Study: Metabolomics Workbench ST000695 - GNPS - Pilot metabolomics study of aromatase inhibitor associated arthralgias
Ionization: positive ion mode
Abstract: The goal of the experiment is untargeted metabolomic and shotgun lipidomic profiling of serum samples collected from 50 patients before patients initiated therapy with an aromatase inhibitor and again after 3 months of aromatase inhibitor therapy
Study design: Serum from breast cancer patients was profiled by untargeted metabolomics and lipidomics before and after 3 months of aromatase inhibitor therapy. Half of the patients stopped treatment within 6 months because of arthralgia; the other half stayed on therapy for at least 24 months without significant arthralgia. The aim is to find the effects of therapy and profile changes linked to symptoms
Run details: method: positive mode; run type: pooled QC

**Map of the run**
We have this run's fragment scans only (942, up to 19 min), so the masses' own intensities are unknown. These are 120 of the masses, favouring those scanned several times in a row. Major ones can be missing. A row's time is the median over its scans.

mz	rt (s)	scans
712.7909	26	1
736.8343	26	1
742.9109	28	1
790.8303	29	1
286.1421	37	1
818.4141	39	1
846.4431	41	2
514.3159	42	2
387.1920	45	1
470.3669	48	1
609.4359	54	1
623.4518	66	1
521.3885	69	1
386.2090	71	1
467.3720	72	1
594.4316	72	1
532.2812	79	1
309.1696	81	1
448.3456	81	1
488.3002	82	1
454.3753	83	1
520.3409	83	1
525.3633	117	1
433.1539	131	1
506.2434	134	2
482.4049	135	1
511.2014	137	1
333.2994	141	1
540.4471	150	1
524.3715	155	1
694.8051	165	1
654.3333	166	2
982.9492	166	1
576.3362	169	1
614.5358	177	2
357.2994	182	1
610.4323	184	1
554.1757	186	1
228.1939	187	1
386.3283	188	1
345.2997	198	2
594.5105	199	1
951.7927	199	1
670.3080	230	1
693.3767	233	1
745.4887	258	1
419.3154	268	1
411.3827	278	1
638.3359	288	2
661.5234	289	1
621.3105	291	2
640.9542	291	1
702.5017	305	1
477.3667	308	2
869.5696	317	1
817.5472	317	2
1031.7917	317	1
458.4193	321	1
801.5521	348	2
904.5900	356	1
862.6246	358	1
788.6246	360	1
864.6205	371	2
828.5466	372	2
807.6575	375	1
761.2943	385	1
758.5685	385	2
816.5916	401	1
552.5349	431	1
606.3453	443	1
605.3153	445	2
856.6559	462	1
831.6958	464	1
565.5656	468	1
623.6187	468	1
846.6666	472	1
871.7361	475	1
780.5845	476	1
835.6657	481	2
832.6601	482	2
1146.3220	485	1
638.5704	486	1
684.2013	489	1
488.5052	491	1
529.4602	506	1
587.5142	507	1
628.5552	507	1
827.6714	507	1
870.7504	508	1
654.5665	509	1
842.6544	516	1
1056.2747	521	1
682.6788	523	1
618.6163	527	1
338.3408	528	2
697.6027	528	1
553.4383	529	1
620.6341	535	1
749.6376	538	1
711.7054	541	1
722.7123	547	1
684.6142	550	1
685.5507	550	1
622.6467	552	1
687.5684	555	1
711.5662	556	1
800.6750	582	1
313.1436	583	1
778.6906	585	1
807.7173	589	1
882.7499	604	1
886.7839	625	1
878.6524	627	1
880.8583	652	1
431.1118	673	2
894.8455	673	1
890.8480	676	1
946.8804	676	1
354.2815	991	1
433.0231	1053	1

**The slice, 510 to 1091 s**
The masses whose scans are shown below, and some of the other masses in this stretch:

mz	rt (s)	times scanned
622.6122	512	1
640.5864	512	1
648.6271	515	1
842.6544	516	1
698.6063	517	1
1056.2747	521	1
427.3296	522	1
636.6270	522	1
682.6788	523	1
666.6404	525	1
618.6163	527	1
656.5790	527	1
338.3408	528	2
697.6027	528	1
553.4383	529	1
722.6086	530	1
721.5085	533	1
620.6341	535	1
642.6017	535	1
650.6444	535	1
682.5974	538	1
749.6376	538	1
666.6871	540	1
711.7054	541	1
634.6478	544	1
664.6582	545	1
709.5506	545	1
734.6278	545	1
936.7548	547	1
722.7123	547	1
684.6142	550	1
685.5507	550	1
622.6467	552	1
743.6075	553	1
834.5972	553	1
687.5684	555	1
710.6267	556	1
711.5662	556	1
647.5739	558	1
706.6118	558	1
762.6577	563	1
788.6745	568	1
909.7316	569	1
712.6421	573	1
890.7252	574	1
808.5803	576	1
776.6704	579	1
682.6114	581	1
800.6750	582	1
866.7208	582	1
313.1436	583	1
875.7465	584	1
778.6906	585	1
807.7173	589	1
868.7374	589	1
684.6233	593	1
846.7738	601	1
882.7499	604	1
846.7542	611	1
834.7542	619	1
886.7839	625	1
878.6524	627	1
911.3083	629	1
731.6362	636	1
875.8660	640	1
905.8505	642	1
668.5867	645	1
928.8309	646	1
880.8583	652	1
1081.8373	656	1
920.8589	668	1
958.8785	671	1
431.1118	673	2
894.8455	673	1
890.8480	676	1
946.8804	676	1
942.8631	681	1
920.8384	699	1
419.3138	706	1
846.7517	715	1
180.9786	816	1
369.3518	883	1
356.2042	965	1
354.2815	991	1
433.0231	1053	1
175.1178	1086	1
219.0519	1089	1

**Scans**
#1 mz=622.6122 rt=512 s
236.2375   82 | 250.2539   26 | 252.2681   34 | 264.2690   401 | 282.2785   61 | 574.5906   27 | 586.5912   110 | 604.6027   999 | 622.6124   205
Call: [M+H]+ of Cer 18:1;O2/22:0, C40H79NO3 (rule-based lipid annotation). Double-bond positions are not determined.
Peak assignments: 236.2375 C16H30N+ | 264.2690 C18H34N+ | 282.2785 C18H36NO+ | 586.5912 C40H76NO+ (2 H2O lost) | 604.6027 C40H78NO2+ (H2O lost) | 622.6124 precursor

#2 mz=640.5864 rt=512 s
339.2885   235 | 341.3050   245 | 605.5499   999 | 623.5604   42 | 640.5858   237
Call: [M+NH4]+ of DG 18:0_18:1, C39H74O5 (rule-based lipid annotation).
Peak assignments: 339.2885 C21H39O3+ | 341.3050 C21H41O3+ | 605.5499 C39H73O4+ (H2O + NH3 lost) | 623.5604 C39H75O5+ (NH3 lost) | 640.5858 precursor

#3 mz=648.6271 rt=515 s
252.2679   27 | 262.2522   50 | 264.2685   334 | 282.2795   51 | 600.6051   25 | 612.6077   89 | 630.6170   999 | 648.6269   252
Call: Level 3: Cer 18:1;O2/24:1 | C42H81NO3 | [M+H]+. Double-bond positions are not determined.
Peak assignments: 262.2522 C18H32N+ | 264.2685 C18H34N+ | 282.2795 C18H36NO+ | 612.6077 C42H78NO+ (2 H2O lost) | 630.6170 C42H80NO2+ (H2O lost) | 648.6269 precursor

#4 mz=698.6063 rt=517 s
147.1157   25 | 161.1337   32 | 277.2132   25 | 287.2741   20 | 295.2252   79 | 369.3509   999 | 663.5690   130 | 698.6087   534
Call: C45H80NO4+; most likely C45H76O4 as [M+NH4]+. No structure assigned. Class: Steroids and steroid derivatives.
Peak assignments: 369.3509 C27H45+ | 663.5690 C45H75O3+ (H2O + NH3 lost) | 698.6087 precursor

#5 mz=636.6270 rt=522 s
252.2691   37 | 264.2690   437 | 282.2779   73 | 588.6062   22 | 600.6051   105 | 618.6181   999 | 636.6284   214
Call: The fragments point to ceramide: Cer 18:1;O2/23:0, C41H81NO3, [M+H]+.
Peak assignments: 264.2690 C18H34N+ | 618.6181 C41H80NO2+ (H2O lost) | 636.6284 precursor

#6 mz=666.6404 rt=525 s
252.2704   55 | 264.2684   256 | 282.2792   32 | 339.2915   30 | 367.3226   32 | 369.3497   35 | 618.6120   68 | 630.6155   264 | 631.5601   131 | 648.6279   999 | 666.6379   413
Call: [M+H]+ of Cer 42:1;O3, C42H83NO4.
Peak assignments: 252.2704 C17H34N+ | 264.2684 C18H34N+ | 648.6279 C42H82NO3+ (H2O lost) | 666.6379 precursor

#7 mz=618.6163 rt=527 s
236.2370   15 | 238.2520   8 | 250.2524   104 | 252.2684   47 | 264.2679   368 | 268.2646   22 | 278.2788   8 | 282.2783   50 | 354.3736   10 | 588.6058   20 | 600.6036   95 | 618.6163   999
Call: Elutes with scan 5, and together they fit one molecule, C41H81NO3, as [M+H]+ there and [M+H-H2O]+ here. Level 3: Cer 18:1;O2/23:0 | C41H81NO3 | [M+H-H2O]+.
Peak assignments: 236.2370 C16H30N+ | 250.2524 C17H32N+ | 252.2684 C17H34N+ | 264.2679 C18H34N+ | 268.2646 C17H34NO+ | 282.2783 C18H36NO+ | 588.6058 C40H78NO+ (CH2O lost) | 618.6163 precursor

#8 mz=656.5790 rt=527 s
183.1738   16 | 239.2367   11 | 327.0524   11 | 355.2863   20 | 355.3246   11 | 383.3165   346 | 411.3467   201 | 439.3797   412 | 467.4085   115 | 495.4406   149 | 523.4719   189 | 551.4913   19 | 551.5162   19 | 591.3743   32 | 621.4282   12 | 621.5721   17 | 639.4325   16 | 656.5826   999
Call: Lipid: TG 36:0 (C39H74O6, [M+NH4]+).
Peak assignments: 355.2863 C21H39O4+ | 383.3165 C23H43O4+ | 411.3467 C25H47O4+ | 439.3797 C27H51O4+ | 467.4085 C29H55O4+ | 495.4406 C31H59O4+ | 523.4719 C33H63O4+ | 656.5826 precursor

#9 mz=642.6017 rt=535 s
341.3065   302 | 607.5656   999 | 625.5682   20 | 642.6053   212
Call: The fragments point to diacylglycerol: DG 18:0_18:0, C39H76O5, [M+NH4]+.
Peak assignments: 341.3065 C21H41O3+ | 607.5656 C39H75O4+ (H2O + NH3 lost) | 642.6053 precursor

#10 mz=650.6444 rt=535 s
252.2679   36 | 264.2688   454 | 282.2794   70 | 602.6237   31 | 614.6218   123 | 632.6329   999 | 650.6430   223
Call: ceramide; Cer 18:1;O2/24:0; C42H83NO3; [M+H]+. Double-bond positions are not determined.
Peak assignments: 264.2688 C18H34N+ | 282.2794 C18H36NO+ | 614.6218 C42H80NO+ (2 H2O lost) | 632.6329 C42H82NO2+ (H2O lost) | 650.6430 precursor

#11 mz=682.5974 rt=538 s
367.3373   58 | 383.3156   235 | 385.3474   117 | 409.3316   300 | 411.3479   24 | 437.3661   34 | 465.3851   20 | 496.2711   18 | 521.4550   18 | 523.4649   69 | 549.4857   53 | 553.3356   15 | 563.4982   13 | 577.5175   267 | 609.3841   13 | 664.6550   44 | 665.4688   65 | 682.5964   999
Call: The ion is C41H80NO6+. Class: Glycerolipids.
Peak assignments: 367.3373 C27H43+ | 383.3156 C23H43O4+ | 409.3316 C25H45O4+ | 411.3479 C25H47O4+ | 437.3661 C27H49O4+ | 521.4550 C33H61O4+ | 549.4857 C35H65O4+ | 577.5175 C37H69O4+ | 682.5964 precursor

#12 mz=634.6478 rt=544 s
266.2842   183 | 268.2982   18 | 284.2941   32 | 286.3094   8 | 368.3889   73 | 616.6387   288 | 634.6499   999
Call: The ion is C42H84NO2+.
Peak assignments: 266.2842 C18H36N+ | 284.2941 C18H38NO+ | 368.3889 C24H50NO+ | 616.6387 C42H82NO+ (H2O lost) | 634.6499 precursor

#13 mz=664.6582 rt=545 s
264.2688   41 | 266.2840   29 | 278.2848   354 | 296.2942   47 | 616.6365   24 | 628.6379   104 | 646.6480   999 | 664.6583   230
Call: The ion is C43H86NO3+. Class: Sphingolipids.
Peak assignments: 264.2688 C18H34N+ | 278.2848 C19H36N+ | 296.2942 C19H38NO+ | 628.6379 C43H82NO+ (2 H2O lost) | 646.6480 C43H84NO2+ (H2O lost) | 664.6583 precursor

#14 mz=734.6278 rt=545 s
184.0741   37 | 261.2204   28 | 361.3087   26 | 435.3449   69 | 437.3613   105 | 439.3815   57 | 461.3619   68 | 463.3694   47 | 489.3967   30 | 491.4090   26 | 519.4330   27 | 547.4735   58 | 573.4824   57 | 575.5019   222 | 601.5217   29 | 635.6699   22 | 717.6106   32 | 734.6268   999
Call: The ion is C45H84NO6+. Class: Glycerolipids.
Peak assignments: 261.2204 C18H29O+ | 361.3087 C24H41O2+ | 437.3613 C27H49O4+ | 439.3815 C27H51O4+ | 461.3619 C29H49O4+ | 463.3694 C28H49NO4+• | 489.3967 C31H53O4+ | 491.4090 C31H55O4+ | 519.4330 C32H57NO4+• | 547.4735 C35H63O4+ | 575.5019 C37H67O4+ | 601.5217 C39H69O4+ | 734.6268 precursor

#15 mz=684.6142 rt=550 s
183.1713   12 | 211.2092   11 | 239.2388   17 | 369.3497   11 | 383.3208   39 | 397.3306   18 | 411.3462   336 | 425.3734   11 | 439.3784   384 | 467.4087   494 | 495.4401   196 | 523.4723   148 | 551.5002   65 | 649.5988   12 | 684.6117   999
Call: Level 3: TG 38:0 | C41H78O6 | [M+NH4]+.
Peak assignments: 411.3462 C25H47O4+ | 439.3784 C27H51O4+ | 467.4087 C29H55O4+ | 495.4401 C31H59O4+ | 523.4723 C33H63O4+ | 684.6117 precursor

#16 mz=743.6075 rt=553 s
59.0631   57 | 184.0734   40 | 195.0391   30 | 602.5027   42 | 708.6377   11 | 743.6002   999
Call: Lipid: SM 37:2;O2 (C42H83N2O6P, [M+H]+).
Peak assignments: 184.0734 C5H15NO4P+ | 743.6002 precursor

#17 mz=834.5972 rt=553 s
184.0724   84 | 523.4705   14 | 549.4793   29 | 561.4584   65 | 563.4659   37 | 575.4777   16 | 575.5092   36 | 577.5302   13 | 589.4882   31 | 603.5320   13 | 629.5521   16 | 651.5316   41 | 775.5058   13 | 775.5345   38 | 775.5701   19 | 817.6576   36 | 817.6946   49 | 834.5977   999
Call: Tentatively the lipid PC 40:6 (C48H84NO8P, [M+H]+).
Peak assignments: 523.4705 C33H63O4+ | 563.4659 C35H63O5+ | 577.5302 C34H74O4P+ | 629.5521 C41H73O4+ | 775.5345 C45H76O8P+ (C3H9N lost) | 775.5701 C46H80O7P+ (C2H5NO lost) | 834.5977 precursor

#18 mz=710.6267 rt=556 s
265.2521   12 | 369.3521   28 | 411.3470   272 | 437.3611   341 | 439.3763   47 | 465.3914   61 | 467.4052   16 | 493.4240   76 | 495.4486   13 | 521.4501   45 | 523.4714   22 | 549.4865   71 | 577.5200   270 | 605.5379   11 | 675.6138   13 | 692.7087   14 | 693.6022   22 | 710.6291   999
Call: Level 3: TG 40:1 | C43H80O6 | [M+NH4]+.
Peak assignments: 369.3521 C27H45+ | 411.3470 C25H47O4+ | 437.3611 C27H49O4+ | 493.4240 C31H57O4+ | 523.4714 C33H63O4+ | 549.4865 C35H65O4+ | 577.5200 C37H69O4+ | 693.6022 C43H81O6+ (NH3 lost) | 710.6291 precursor

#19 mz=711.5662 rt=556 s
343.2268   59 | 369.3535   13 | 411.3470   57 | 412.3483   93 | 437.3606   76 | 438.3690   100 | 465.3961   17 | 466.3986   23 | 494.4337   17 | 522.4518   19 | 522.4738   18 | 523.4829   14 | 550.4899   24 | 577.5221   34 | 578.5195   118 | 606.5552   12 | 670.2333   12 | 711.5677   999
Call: The ion is C47H76NaO3+. Another ion of the same compound would help confirm this.

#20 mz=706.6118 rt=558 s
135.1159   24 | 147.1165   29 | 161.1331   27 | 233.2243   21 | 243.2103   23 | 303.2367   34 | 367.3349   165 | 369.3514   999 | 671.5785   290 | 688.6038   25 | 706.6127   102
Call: [M+NH4]+ of CE 20:4;O, C47H76O3.
Peak assignments: 367.3349 C27H43+ | 369.3514 C27H45+ | 671.5785 C47H75O2+ (H2O + NH3 lost) | 706.6127 precursor

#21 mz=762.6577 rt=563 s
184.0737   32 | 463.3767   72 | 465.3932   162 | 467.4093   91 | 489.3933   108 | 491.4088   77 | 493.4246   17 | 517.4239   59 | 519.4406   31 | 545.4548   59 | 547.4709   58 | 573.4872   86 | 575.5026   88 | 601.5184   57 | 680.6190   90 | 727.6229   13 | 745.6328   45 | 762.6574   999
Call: The ion is C47H88NO6+. Class: Glycerolipids.
Peak assignments: 463.3767 C29H51O4+ | 465.3932 C29H53O4+ | 467.4093 C29H55O4+ | 489.3933 C31H53O4+ | 491.4088 C31H55O4+ | 493.4246 C31H57O4+ | 517.4239 C33H57O4+ | 519.4406 C33H59O4+ | 545.4548 C35H61O4+ | 547.4709 C35H63O4+ | 573.4872 C37H65O4+ | 575.5026 C37H67O4+ | 601.5184 C39H69O4+ | 680.6190 C42H82NO5+ (C5H6O lost) | 727.6229 C47H83O5+ (H2O + NH3 lost) | 745.6328 C47H85O6+ (NH3 lost) | 762.6574 precursor

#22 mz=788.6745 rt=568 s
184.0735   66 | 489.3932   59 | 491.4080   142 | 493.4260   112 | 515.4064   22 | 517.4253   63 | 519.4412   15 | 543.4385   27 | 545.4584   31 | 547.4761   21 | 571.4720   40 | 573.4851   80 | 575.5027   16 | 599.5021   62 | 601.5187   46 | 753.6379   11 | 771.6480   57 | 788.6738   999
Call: Lipid: TG 46:4 (C49H86O6, [M+NH4]+).
Peak assignments: 489.3932 C31H53O4+ | 491.4080 C31H55O4+ | 493.4260 C31H57O4+ | 517.4253 C33H57O4+ | 519.4412 C33H59O4+ | 545.4584 C35H61O4+ | 547.4761 C35H63O4+ | 571.4720 C37H63O4+ | 575.5027 C37H67O4+ | 599.5021 C39H67O4+ | 601.5187 C39H69O4+ | 753.6379 C49H85O5+ (H2O + NH3 lost) | 771.6480 C49H87O6+ (NH3 lost) | 788.6738 precursor

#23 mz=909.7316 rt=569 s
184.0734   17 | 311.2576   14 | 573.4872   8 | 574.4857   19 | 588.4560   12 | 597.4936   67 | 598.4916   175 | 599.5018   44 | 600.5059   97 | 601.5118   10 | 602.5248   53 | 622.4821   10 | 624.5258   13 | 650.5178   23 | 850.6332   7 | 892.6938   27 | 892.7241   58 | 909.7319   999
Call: Best ion formula, uncertain: C61H97O5+.

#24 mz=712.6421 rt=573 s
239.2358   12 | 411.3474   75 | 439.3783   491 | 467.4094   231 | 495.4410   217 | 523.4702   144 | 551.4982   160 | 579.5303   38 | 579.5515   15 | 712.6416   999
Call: [M+NH4]+ of TG 40:0, C43H82O6 (rule-based lipid annotation).
Peak assignments: 411.3474 C25H47O4+ | 439.3783 C27H51O4+ | 467.4094 C29H55O4+ | 495.4410 C31H59O4+ | 523.4702 C33H63O4+ | 712.6416 precursor

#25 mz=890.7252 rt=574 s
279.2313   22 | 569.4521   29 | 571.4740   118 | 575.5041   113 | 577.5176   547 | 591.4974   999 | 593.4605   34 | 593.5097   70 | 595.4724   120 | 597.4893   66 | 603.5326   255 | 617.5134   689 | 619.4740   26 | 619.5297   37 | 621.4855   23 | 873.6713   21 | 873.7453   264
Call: Best ion formula, uncertain: C57H96NO6+.
Peak assignments: 571.4740 C37H63O4+ | 575.5041 C37H67O4+ | 577.5176 C37H69O4+ | 591.4974 C37H67O5+ | 595.4724 C39H63O4+ | 597.4893 C39H65O4+ | 603.5326 C39H71O4+ | 617.5134 C39H69O5+

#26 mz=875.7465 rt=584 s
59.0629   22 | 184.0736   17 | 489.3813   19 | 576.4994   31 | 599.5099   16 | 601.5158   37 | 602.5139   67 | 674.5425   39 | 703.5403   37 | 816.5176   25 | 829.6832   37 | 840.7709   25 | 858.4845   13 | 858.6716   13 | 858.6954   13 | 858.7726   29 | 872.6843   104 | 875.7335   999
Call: Best ion formula, uncertain: C58H99O5+.

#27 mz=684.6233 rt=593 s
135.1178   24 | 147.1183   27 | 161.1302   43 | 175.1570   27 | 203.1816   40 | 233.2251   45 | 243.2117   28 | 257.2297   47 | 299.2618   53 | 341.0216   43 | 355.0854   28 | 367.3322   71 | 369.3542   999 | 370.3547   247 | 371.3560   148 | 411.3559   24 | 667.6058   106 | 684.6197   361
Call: Probably CE 18:1;O, C45H78O3, as [M+NH4]+.
Peak assignments: 369.3542 C27H45+ | 667.6058 C45H79O3+ (NH3 lost)

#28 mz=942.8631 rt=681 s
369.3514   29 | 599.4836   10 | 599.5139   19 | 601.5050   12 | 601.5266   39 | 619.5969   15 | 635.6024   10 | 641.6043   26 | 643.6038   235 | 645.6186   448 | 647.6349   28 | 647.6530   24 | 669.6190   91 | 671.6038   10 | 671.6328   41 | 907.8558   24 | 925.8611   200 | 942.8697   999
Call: Tentatively the lipid Cer 64:9;O2 (C64H111NO3, [M+H]+).
Peak assignments: 369.3514 C27H45+ | 641.6043 C47H77+ | 643.6038 C43H79O3+ | 645.6186 C43H81O3+ | 647.6349 C43H83O3+ | 647.6530 C47H83+ | 669.6190 C45H81O3+ | 671.6328 C45H83O3+ | 925.8611 C64H111NO2+• | 942.8697 precursor

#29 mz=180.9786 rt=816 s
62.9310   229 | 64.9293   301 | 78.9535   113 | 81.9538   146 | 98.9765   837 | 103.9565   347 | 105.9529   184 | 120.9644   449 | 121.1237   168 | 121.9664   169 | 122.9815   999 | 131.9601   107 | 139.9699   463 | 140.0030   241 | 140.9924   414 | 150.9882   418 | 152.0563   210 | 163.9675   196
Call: Likely inorganic or metal-containing ion.

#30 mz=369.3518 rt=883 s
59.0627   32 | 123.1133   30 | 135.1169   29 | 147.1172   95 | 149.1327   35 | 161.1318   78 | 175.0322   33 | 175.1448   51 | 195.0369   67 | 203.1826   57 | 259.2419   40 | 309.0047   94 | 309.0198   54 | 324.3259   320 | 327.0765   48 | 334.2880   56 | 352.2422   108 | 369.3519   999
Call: Best ion formula, uncertain: C27H45+. The call may need more than this one scan.

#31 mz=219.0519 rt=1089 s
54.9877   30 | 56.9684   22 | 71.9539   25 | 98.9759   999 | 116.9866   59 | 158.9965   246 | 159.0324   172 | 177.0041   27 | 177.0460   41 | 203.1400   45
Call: Likely metal adduct ion.

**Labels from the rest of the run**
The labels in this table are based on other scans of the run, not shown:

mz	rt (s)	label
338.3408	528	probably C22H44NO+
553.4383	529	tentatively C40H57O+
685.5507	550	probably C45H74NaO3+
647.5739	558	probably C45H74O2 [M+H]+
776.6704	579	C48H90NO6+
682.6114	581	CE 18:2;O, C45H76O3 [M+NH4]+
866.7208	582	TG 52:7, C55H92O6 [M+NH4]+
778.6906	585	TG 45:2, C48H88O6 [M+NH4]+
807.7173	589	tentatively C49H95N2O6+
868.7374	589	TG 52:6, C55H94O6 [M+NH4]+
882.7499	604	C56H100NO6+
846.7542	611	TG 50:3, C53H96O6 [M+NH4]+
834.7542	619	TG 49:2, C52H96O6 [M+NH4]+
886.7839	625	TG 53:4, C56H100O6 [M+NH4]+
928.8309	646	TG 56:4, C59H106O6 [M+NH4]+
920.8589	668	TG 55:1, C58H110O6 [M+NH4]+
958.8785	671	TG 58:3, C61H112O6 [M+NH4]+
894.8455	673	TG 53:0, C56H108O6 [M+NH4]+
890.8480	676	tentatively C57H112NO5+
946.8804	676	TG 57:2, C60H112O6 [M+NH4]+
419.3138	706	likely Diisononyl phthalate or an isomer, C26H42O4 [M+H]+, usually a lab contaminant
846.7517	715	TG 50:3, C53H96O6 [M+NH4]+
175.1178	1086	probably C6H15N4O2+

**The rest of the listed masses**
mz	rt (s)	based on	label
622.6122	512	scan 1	Cer 18:1;O2/22:0, C40H79NO3 [M+H]+
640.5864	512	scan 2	DG 18:0_18:1, C39H74O5 [M+NH4]+
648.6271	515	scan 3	Cer 18:1;O2/24:1, C42H81NO3 [M+H]+
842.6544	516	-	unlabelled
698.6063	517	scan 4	probably C45H76O4 [M+NH4]+
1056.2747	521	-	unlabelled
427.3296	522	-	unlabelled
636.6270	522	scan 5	Cer 18:1;O2/23:0, C41H81NO3 [M+H]+
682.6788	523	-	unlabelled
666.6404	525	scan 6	Cer 42:1;O3, C42H83NO4 [M+H]+
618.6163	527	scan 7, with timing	probably [M+H-H2O]+ of the molecule that gives 636.6270 (Cer 18:1;O2/23:0)
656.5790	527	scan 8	TG 36:0, C39H74O6 [M+NH4]+
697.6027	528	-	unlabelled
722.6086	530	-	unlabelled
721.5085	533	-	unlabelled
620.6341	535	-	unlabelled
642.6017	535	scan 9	DG 18:0_18:0, C39H76O5 [M+NH4]+
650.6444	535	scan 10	Cer 18:1;O2/24:0, C42H83NO3 [M+H]+
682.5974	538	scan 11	C41H80NO6+
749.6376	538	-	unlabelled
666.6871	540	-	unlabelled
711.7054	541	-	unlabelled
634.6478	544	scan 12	C42H84NO2+
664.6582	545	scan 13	C43H86NO3+
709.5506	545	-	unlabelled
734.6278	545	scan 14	C45H84NO6+
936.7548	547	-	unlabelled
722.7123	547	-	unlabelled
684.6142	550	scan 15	TG 38:0, C41H78O6 [M+NH4]+
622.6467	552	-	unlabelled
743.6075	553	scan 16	SM 37:2;O2, C42H83N2O6P [M+H]+
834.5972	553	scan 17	tentatively PC 40:6, C48H84NO8P [M+H]+
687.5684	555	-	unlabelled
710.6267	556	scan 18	TG 40:1, C43H80O6 [M+NH4]+
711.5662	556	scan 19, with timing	probably [M+Na]+ of the molecule that gives 706.6118 (CE 20:4;O)
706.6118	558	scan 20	CE 20:4;O, C47H76O3 [M+NH4]+
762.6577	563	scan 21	C47H88NO6+
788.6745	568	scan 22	TG 46:4, C49H86O6 [M+NH4]+
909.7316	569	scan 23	tentatively C61H97O5+
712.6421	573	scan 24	TG 40:0, C43H82O6 [M+NH4]+
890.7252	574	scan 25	tentatively C57H96NO6+
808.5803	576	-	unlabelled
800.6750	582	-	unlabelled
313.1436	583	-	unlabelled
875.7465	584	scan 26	tentatively C58H99O5+
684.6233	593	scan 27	likely CE 18:1;O, C45H78O3 [M+NH4]+
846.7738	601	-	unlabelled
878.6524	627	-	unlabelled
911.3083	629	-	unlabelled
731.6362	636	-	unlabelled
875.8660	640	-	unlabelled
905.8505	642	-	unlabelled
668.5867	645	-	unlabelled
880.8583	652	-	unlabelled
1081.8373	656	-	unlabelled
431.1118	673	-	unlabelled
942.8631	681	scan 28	tentatively Cer 64:9;O2, C64H111NO3 [M+H]+
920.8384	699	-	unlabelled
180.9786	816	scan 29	probably an inorganic or metal-containing ion
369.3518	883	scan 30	tentatively C27H45+
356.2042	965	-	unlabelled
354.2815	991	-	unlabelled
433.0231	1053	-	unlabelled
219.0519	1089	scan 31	probably a metal adduct ion

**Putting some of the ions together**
- At 522 s, 2 masses probably come from one molecule, Cer 18:1;O2/23:0 (C41H81NO3): 636.6270 [M+H]+ and 618.6163 [M+H-H2O]+.
- At 558 s, 2 masses probably come from one molecule, CE 20:4;O (C47H76O3): 706.6118 [M+NH4]+ and 711.5662 [M+Na]+.